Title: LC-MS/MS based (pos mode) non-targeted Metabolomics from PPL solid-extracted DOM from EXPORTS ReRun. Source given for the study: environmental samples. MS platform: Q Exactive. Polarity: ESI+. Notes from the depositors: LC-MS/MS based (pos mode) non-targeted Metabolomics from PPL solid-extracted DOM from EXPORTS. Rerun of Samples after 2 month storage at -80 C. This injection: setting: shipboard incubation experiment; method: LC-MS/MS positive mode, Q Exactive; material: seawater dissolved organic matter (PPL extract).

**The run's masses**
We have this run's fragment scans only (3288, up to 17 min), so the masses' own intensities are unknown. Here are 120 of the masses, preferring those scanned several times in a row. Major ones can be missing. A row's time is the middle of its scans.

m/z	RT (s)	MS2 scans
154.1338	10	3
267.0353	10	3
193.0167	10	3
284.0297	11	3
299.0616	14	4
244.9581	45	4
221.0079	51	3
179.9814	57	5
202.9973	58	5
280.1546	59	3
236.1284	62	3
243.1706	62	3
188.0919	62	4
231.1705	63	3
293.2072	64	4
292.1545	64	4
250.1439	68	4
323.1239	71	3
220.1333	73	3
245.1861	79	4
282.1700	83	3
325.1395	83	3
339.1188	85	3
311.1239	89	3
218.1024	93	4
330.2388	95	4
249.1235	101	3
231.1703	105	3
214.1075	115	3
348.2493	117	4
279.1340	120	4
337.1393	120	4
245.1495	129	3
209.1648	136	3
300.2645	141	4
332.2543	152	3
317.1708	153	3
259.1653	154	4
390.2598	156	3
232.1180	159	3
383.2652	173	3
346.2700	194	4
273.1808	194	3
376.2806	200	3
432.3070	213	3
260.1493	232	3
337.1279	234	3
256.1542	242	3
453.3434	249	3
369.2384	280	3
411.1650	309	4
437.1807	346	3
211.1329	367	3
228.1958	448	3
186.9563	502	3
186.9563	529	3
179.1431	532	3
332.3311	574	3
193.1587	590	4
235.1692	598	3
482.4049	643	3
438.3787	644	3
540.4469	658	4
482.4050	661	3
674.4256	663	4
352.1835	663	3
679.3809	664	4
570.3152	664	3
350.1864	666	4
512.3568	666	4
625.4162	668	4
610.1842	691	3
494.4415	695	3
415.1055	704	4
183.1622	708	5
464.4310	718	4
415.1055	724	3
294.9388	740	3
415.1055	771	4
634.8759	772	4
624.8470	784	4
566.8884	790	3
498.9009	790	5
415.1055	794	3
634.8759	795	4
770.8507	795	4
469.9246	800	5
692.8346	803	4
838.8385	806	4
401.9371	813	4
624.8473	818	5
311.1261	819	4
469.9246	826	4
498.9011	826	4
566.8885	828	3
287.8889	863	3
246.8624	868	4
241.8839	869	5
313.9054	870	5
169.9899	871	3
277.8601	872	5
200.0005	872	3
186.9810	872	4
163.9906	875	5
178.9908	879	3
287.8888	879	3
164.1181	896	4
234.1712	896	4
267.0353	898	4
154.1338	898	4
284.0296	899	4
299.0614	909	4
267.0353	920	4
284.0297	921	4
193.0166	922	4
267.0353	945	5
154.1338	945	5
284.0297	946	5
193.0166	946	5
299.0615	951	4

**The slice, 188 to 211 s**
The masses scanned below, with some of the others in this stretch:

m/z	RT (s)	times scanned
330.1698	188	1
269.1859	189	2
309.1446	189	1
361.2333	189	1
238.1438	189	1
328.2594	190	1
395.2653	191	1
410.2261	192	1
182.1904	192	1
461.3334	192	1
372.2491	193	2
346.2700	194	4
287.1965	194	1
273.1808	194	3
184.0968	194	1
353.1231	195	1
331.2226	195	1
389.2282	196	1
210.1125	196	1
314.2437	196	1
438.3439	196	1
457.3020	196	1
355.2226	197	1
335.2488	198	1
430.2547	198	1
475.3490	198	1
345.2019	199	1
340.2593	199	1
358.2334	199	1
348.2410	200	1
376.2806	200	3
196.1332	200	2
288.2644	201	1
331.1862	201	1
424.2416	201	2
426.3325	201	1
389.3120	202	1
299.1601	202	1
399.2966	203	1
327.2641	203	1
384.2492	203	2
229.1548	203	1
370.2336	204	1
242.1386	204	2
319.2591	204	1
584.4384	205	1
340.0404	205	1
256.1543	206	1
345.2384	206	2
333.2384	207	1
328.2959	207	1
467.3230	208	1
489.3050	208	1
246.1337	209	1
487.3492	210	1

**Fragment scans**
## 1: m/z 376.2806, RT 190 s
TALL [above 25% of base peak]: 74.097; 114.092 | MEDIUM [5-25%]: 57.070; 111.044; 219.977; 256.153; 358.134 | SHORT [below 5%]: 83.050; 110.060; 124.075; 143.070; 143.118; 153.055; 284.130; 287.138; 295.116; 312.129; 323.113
Fragments with one fitting formula: 114.092 C6H12NO+, 111.044 C6H7O2+, 74.097 C4H12N+, 57.070 C4H9+. Formula candidates: C18H38N3O5+, score 0.48. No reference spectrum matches.

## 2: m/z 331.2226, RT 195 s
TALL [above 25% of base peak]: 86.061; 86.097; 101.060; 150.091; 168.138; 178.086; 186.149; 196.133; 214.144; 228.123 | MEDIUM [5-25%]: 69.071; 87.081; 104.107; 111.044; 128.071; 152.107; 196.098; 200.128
Likely formula C16H30N2O5 ([M+H]+, ion C16H31N2O5+). Estimated probability 0.81.
Assigned peaks:
- 69.071 C5H9+
- 86.061 C4H8NO+
- 86.097 C5H12N+
- 87.081 C5H11O+
- 101.060 C5H9O2+
- 104.107 C5H14NO+
- 111.044 C6H7O2+
- 128.071 C6H10NO2+
- 150.091 C9H12NO+
- 152.107 C9H14NO+ loss of C7H17NO4
- 168.138 C10H18NO+ loss of C6H13NO4
- 178.086 C10H12NO2+
- 186.149 C10H20NO2+ loss of C6H11NO3
- 196.133 C11H18NO2+ loss of C5H13NO3
- 200.128 C10H18NO3+ loss of C6H13NO2
- 214.144 C11H20NO3+ loss of C5H11NO2
- 228.123 C11H18NO4+ loss of C5H13NO

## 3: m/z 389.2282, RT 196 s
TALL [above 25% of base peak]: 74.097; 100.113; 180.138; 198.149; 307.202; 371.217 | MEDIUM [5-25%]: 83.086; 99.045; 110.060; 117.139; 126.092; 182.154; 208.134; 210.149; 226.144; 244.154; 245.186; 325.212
Likely formula C18H32N2O7 ([M+H]+, ion C18H33N2O7+). Estimated probability 0.96.
Assigned peaks:
- 74.097 C4H12N+
- 83.086 C6H11+
- 99.045 C5H7O2+
- 100.113 C6H14N+
- 110.060 C6H8NO+
- 117.139 C6H17N2+
- 126.092 C7H12NO+
- 180.138 C11H18NO+
- 182.154 C11H20NO+
- 198.149 C11H20NO2+ loss of C7H13NO5
- 208.134 C12H18NO2+ loss of C6H15NO5
- 210.149 C12H20NO2+ loss of C6H13NO5
- 226.144 C12H20NO3+ loss of C6H13NO4
- 244.154 C12H22NO4+ loss of C6H11NO3
- 245.186 C12H25N2O3+ loss of C6H8O4
- 307.202 C17H27N2O3+
- 325.212 C17H29N2O4+ loss of CH2O2 + H2O

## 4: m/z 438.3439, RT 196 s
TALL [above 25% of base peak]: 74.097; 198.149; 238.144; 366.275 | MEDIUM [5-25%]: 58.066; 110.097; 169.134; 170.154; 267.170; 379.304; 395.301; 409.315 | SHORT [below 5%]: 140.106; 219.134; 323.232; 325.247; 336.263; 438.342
Fragments with one fitting formula: 170.154 C10H20NO+, 169.134 C9H17N2O+, 110.097 C7H12N+, 74.097 C4H12N+, 58.066 C3H8N+. Formula candidates: C23H44N5O3+, score 0.29. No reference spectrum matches.

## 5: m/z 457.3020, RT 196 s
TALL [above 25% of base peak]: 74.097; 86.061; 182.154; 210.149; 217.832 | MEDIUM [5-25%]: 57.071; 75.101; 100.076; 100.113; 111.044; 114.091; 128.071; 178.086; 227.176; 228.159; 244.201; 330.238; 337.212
Likely formula C22H40N4O6 ([M+H]+, ion C22H41N4O6+). Estimated probability 0.91. Likely class: Carboxylic acids and derivatives. This scan alone may not settle the call.
Candidates for C22H40N4O6 [M+H]+, with the chance of each:
- NC(=O)CCCCC(=O)NCCCCCCNC(=O)CCCCC(=O)NCCCC(=O)O (in silico) 15%
- not listed 85%
Assigned peaks:
- 57.071 C4H9+
- 74.097 C4H12N+
- 86.061 C4H8NO+
- 100.076 C5H10NO+
- 100.113 C6H14N+
- 111.044 C6H7O2+
- 114.091 C6H12NO+
- 128.071 C6H10NO2+
- 178.086 C10H12NO2+
- 182.154 C11H20NO+
- 210.149 C12H20NO2+
- 227.176 C12H23N2O2+
- 337.212 C18H29N2O4+ loss of C4H12N2O2

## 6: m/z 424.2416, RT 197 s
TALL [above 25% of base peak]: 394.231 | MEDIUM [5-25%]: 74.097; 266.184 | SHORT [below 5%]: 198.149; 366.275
Losses from the precursor: CH2O to 394.231. Fragments with one fitting formula: 74.097 C4H12N+. No formula scored well. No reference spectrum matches.

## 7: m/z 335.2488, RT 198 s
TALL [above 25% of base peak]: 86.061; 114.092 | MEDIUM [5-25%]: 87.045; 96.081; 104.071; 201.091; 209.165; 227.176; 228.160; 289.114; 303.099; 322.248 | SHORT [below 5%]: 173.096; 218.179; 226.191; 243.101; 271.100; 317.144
Fragments with one fitting formula: 114.092 C6H12NO+, 104.071 C4H10NO2+, 96.081 C6H10N+, 87.045 C4H7O2+, 86.061 C4H8NO+. No formula scored well. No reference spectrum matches.

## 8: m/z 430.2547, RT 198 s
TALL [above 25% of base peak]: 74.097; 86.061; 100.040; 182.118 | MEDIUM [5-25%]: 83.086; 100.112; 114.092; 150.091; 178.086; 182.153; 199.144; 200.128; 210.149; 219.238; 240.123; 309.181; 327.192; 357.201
Likely formula C20H35N3O7 ([M+H]+, ion C20H36N3O7+). This scan alone may not settle the call. Estimated probability 0.92.
Candidates for C20H35N3O7 [M+H]+, with the chance of each:
- O=C(O)CCCNC(=O)CCCCC(=O)NCCCCCCNC(=O)CCC(=O)O (in silico) 15%
- not listed 85%
Assigned peaks:
- 74.097 C4H12N+
- 83.086 C6H11+
- 86.061 C4H8NO+
- 100.040 C4H6NO2+
- 100.112 C6H14N+
- 114.092 C6H12NO+
- 150.091 C9H12NO+
- 178.086 C10H12NO2+
- 182.118 C10H16NO2+
- 182.153 C11H20NO+
- 200.128 C10H18NO3+
- 210.149 C12H20NO2+
- 240.123 C12H18NO4+ loss of C8H18N2O3
- 309.181 C16H25N2O4+ loss of C4H11NO3
- 327.192 C16H27N2O5+ loss of C4H9NO2

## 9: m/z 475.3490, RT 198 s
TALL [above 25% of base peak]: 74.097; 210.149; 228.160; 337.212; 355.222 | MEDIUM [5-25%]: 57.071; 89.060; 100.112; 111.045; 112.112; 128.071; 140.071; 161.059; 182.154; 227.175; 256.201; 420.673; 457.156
Fragments with one fitting formula: 140.071 C7H10NO2+, 128.071 C6H10NO2+, 112.112 C7H14N+, 111.045 C6H7O2+, 100.112 C6H14N+, 89.060 C4H9O2+, 74.097 C4H12N+. No formula scored well. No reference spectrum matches.

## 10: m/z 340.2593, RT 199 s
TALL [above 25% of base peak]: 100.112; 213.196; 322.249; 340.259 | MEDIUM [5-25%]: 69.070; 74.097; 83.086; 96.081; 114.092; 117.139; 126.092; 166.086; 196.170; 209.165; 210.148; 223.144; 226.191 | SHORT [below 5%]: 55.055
Likely formula C18H33N3O3 ([M+H]+, ion C18H34N3O3+). Estimated probability 0.90.
Candidates for C18H33N3O3 [M+H]+, with the chance of each:
- O=C1CCCCCNC(=O)CCCCC(=O)NCCCCCCN1 (in silico) 17%
- O=C1CCCCCNC(=O)CCCCCNC(=O)CCCCCN1 12%
- not listed 71%
Assigned peaks:
- 55.055 C4H7+
- 69.070 C5H9+
- 74.097 C4H12N+
- 83.086 C6H11+
- 96.081 C6H10N+
- 100.112 C6H14N+
- 114.092 C6H12NO+
- 117.139 C6H17N2+
- 126.092 C7H12NO+
- 166.086 C9H12NO2+ loss of C9H22N2O
- 196.170 C12H22NO+ loss of C6H12N2O2
- 209.165 C12H21N2O+ loss of C6H13NO2
- 213.196 C12H25N2O+ loss of C6H9NO2
- 223.144 C12H19N2O2+ loss of C6H15NO
- 226.191 C12H24N3O+ loss of C6H10O2
- 340.259 precursor

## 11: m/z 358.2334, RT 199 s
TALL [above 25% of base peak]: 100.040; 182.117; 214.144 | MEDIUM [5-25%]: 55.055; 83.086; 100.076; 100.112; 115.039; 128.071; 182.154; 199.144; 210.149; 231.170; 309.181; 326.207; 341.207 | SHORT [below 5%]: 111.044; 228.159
Likely formula C17H31N3O5 ([M+H]+, ion C17H32N3O5+). Estimated probability 0.94.
Assigned peaks:
- 55.055 C4H7+
- 83.086 C6H11+
- 100.040 C4H6NO2+
- 100.076 C5H10NO+
- 100.112 C6H14N+
- 111.044 C6H7O2+
- 115.039 C5H7O3+
- 128.071 C6H10NO2+
- 182.117 C10H16NO2+ loss of C7H16N2O3
- 182.154 C11H20NO+ loss of C6H12N2O4
- 199.144 C10H19N2O2+ loss of C7H13NO3
- 210.149 C12H20NO2+ loss of C5H12N2O3
- 214.144 C11H20NO3+ loss of C6H12N2O2
- 228.159 C12H22NO3+ loss of C5H10N2O2
- 231.170 C11H23N2O3+ loss of C6H9NO2

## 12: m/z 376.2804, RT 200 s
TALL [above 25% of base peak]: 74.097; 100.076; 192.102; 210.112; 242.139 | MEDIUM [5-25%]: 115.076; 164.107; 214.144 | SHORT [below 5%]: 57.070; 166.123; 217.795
Fragments with one fitting formula: 164.107 C10H14NO+, 115.076 C6H11O2+, 100.076 C5H10NO+, 74.097 C4H12N+. No formula scored well. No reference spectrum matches.

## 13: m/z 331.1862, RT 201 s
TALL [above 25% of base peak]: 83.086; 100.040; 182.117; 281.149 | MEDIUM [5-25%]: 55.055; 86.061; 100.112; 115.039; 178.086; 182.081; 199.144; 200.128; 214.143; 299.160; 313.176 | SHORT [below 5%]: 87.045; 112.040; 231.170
Likely formula C15H26N2O6 ([M+H]+, ion C15H27N2O6+). Estimated probability 0.99.
Assigned peaks:
- 55.055 C4H7+
- 83.086 C6H11+
- 86.061 C4H8NO+
- 87.045 C4H7O2+
- 100.040 C4H6NO2+
- 100.112 C6H14N+
- 112.040 C5H6NO2+
- 115.039 C5H7O3+
- 178.086 C10H12NO2+
- 182.081 C9H12NO3+ loss of C6H15NO3
- 182.117 C10H16NO2+ loss of C5H11NO4
- 199.144 C10H19N2O2+ loss of C5H8O4
- 200.128 C10H18NO3+ loss of C5H9NO3
- 214.143 C11H20NO3+ loss of C4H7NO3
- 231.170 C11H23N2O3+ loss of C4H4O3
- 281.149 C14H21N2O4+
- 299.160 C14H23N2O5+ loss of CH4O
- 313.176 C15H25N2O5+ loss of H2O

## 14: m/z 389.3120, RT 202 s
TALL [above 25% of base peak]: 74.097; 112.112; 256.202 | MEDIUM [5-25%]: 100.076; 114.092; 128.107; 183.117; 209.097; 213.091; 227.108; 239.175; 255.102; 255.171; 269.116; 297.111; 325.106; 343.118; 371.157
Fragments with one fitting formula: 128.107 C7H14NO+, 114.092 C6H12NO+, 112.112 C7H14N+, 100.076 C5H10NO+, 74.097 C4H12N+. No formula scored well. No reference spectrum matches.

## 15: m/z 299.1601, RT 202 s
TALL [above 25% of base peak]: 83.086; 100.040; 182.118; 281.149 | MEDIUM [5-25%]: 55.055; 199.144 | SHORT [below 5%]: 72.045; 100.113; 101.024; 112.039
Tentative composition C14H23N2O5+. Estimated probability 0.89.
Assigned peaks:
- 55.055 C4H7+
- 83.086 C6H11+
- 100.040 C4H6NO2+ loss of C10H17NO3
- 182.118 C10H16NO2+ loss of C4H7NO3
- 199.144 C10H19N2O2+ loss of C4H4O3
- 281.149 C14H21N2O4+ loss of H2O

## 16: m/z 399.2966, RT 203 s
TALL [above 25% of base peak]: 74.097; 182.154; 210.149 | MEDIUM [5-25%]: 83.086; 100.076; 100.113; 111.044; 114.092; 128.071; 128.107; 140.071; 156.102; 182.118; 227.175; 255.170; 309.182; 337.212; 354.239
Likely formula C20H38N4O4 ([M+H]+, ion C20H39N4O4+). Estimated probability 0.86.
Assigned peaks:
- 74.097 C4H12N+
- 83.086 C6H11+
- 100.076 C5H10NO+
- 100.113 C6H14N+
- 111.044 C6H7O2+
- 114.092 C6H12NO+
- 128.071 C6H10NO2+
- 128.107 C7H14NO+
- 140.071 C7H10NO2+
- 156.102 C8H14NO2+
- 182.118 C10H16NO2+
- 182.154 C11H20NO+
- 210.149 C12H20NO2+ loss of C8H19N3O2
- 227.175 C12H23N2O2+ loss of C8H16N2O2
- 354.239 C18H32N3O4+ loss of C2H7N

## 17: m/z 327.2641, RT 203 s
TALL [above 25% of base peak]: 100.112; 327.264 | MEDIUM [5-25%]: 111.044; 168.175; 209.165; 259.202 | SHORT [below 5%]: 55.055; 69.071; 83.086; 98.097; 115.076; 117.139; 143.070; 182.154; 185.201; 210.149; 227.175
Likely formula C18H34N2O3 ([M+H]+, ion C18H35N2O3+). Estimated probability 0.95.
Assigned peaks:
- 55.055 C4H7+
- 83.086 C6H11+
- 100.112 C6H14N+
- 111.044 C6H7O2+
- 117.139 C6H17N2+
- 168.175 C11H22N+ loss of C7H13NO3
- 185.201 C11H25N2+ loss of C7H10O3
- 209.165 C12H21N2O+ loss of C6H14O2
- 210.149 C12H20NO2+ loss of C6H15NO
- 227.175 C12H23N2O2+ loss of C6H12O
- 259.202 C13H27N2O3+ loss of C5H8
- 327.264 precursor

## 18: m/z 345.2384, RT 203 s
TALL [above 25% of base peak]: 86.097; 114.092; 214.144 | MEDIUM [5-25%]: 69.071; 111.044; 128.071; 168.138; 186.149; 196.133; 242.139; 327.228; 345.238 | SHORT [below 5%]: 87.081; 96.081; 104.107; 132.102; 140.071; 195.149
Likely formula C17H32N2O5 ([M+H]+, ion C17H33N2O5+). Estimated probability 0.98.
Assigned peaks:
- 69.071 C5H9+
- 86.097 C5H12N+
- 87.081 C5H11O+
- 104.107 C5H14NO+
- 111.044 C6H7O2+
- 114.092 C6H12NO+
- 128.071 C6H10NO2+
- 168.138 C10H18NO+ loss of C7H15NO4
- 186.149 C10H20NO2+ loss of C7H13NO3
- 196.133 C11H18NO2+ loss of C6H15NO3
- 214.144 C11H20NO3+ loss of C6H13NO2
- 242.139 C12H20NO4+ loss of C5H13NO
- 327.228 C17H31N2O4+ loss of H2O
- 345.238 precursor

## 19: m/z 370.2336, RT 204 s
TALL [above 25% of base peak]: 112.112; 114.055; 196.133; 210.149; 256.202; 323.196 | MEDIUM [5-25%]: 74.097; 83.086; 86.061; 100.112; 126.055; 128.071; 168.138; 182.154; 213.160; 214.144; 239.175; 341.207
Tentative composition C18H32N3O5+. Estimated probability 0.73.
Assigned peaks:
- 74.097 C4H12N+
- 83.086 C6H11+
- 86.061 C4H8NO+
- 100.112 C6H14N+
- 112.112 C7H14N+
- 114.055 C5H8NO2+
- 126.055 C6H8NO2+
- 128.071 C6H10NO2+
- 168.138 C10H18NO+
- 182.154 C11H20NO+ loss of C7H12N2O4
- 196.133 C11H18NO2+ loss of C7H14N2O3
- 210.149 C12H20NO2+ loss of C6H12N2O3
- 213.160 C11H21N2O2+ loss of C7H11NO3
- 214.144 C11H20NO3+ loss of C7H12N2O2
- 239.175 C13H23N2O2+ loss of C5H9NO3
- 256.202 C13H26N3O2+ loss of C5H6O3
- 341.207 C17H29N2O5+ loss of CH3N

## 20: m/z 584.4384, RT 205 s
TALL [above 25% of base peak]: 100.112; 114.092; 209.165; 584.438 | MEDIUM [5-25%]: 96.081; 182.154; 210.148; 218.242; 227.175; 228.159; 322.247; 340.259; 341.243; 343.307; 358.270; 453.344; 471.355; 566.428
Likely formula C30H57N5O6 ([M+H]+, ion C30H58N5O6+). Estimated probability 0.98. Likely class: Fatty Acyls.
Assigned peaks:
- 96.081 C6H10N+
- 100.112 C6H14N+
- 114.092 C6H12NO+
- 182.154 C11H20NO+
- 209.165 C12H21N2O+
- 228.159 C12H22NO3+
- 341.243 C16H31N5O3+•
- 453.344 C24H45N4O4+ loss of C6H13NO2
- 471.355 C24H47N4O5+ loss of C6H11NO
- 566.428 C30H56N5O5+ loss of H2O
- 584.438 precursor

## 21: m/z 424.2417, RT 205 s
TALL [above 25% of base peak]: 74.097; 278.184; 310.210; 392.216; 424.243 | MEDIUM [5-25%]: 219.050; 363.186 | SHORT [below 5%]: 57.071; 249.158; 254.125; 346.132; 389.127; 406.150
Losses from the precursor: CH4O to 392.216, C6H10O4 to 278.184. Fragments with one fitting formula: 74.097 C4H12N+. No formula scored well. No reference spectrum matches.

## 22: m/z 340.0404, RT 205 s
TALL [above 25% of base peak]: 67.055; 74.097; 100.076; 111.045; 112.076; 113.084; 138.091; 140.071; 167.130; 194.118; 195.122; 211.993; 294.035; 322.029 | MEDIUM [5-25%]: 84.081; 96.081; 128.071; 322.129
Losses from the precursor: CH2O2 to 294.035. Fragments with one fitting formula: 138.091 C8H12NO+, 128.071 C6H10NO2+, 112.076 C6H10NO+, 111.045 C6H7O2+, 100.076 C5H10NO+, 96.081 C6H10N+, 84.081 C5H10N+, 74.097 C4H12N+. Commonly read as 84.081 (lysine or pipecolate immonium), though other structures fit. No formula scored well. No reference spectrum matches.

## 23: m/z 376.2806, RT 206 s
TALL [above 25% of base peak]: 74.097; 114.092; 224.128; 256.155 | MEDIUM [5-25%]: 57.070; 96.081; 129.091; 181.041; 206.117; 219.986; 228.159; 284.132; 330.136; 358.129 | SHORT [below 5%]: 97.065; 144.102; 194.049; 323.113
Fragments with one fitting formula: 129.091 C7H13O2+, 114.092 C6H12NO+, 96.081 C6H10N+, 74.097 C4H12N+, 57.070 C4H9+. No formula scored well. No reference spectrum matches.

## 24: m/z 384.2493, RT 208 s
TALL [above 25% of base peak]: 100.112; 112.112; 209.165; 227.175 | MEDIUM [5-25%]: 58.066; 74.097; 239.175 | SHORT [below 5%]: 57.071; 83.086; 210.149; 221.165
Tentative composition C19H34N3O5+. This scan alone may not settle the call. Estimated probability 0.87.
Assigned peaks:
- 58.066 C3H8N+
- 74.097 C4H12N+
- 100.112 C6H14N+
- 112.112 C7H14N+
- 209.165 C12H21N2O+ loss of C7H13NO4
- 221.165 C13H21N2O+ loss of C6H13NO4
- 227.175 C12H23N2O2+ loss of C7H11NO3
- 239.175 C13H23N2O2+ loss of C6H11NO3

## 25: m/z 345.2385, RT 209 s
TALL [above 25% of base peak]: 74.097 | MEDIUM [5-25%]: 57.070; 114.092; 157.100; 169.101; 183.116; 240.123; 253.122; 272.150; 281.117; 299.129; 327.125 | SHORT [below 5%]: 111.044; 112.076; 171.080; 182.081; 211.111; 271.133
Tentative composition C17H33N2O5+. Estimated probability 0.55.
Candidates for C17H32N2O5 [M+H]+, with the chance of each:
- CC(C)(C)OC(=O)NCCCCCC(=O)NCCCCCC(=O)O 12%
- not listed 88%
Assigned peaks:
- 57.070 C4H9+
- 74.097 C4H12N+
- 111.044 C6H7O2+
- 112.076 C6H10NO+
- 114.092 C6H12NO+
- 169.101 C13H13+
- 171.080 C12H11O+
- 182.081 C9H12NO3+
- 272.150 C13H22NO5+ loss of C4H11N

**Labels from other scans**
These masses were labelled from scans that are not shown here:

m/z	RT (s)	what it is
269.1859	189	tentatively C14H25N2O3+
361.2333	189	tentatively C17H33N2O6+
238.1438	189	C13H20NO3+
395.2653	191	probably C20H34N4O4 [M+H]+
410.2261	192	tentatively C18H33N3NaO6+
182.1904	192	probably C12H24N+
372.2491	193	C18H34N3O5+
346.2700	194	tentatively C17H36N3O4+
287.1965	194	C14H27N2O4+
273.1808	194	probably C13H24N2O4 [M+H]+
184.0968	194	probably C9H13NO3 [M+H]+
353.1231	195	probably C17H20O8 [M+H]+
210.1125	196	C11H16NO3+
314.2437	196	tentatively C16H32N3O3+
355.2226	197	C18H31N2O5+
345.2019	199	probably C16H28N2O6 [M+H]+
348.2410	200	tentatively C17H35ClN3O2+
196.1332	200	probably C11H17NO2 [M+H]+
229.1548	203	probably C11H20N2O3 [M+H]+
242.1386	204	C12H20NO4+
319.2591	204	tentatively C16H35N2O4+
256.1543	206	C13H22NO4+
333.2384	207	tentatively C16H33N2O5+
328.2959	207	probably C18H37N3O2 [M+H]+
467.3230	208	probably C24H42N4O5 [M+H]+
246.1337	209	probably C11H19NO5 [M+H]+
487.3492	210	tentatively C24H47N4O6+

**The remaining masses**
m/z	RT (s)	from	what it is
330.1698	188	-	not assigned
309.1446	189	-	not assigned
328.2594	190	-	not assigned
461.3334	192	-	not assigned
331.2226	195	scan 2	probably C16H30N2O5 [M+H]+
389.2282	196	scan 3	probably C18H32N2O7 [M+H]+
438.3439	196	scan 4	not assigned
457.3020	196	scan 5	probably C22H40N4O6 [M+H]+
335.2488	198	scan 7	not assigned
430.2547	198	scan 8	probably C20H35N3O7 [M+H]+
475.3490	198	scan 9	not assigned
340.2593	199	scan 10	probably C18H33N3O3 [M+H]+
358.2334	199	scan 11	probably C17H31N3O5 [M+H]+
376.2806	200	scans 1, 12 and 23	not assigned
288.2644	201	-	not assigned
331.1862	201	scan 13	probably C15H26N2O6 [M+H]+
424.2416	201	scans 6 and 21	not assigned
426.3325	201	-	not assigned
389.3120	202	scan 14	not assigned
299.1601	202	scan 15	tentatively C14H23N2O5+
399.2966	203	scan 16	probably C20H38N4O4 [M+H]+
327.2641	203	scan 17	probably C18H34N2O3 [M+H]+
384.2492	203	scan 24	tentatively C19H34N3O5+
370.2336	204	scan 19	tentatively C18H32N3O5+
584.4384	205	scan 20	probably C30H57N5O6 [M+H]+
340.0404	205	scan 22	not assigned
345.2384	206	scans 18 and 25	probably C17H32N2O5 [M+H]+
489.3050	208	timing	probably [M+Na]+ of the molecule that gives 467.3230 (C24H42N4O5)

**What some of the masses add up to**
- At 208 s, 2 masses probably come from one molecule, C24H42N4O5: 467.3230 [M+H]+ and 489.3050 [M+Na]+.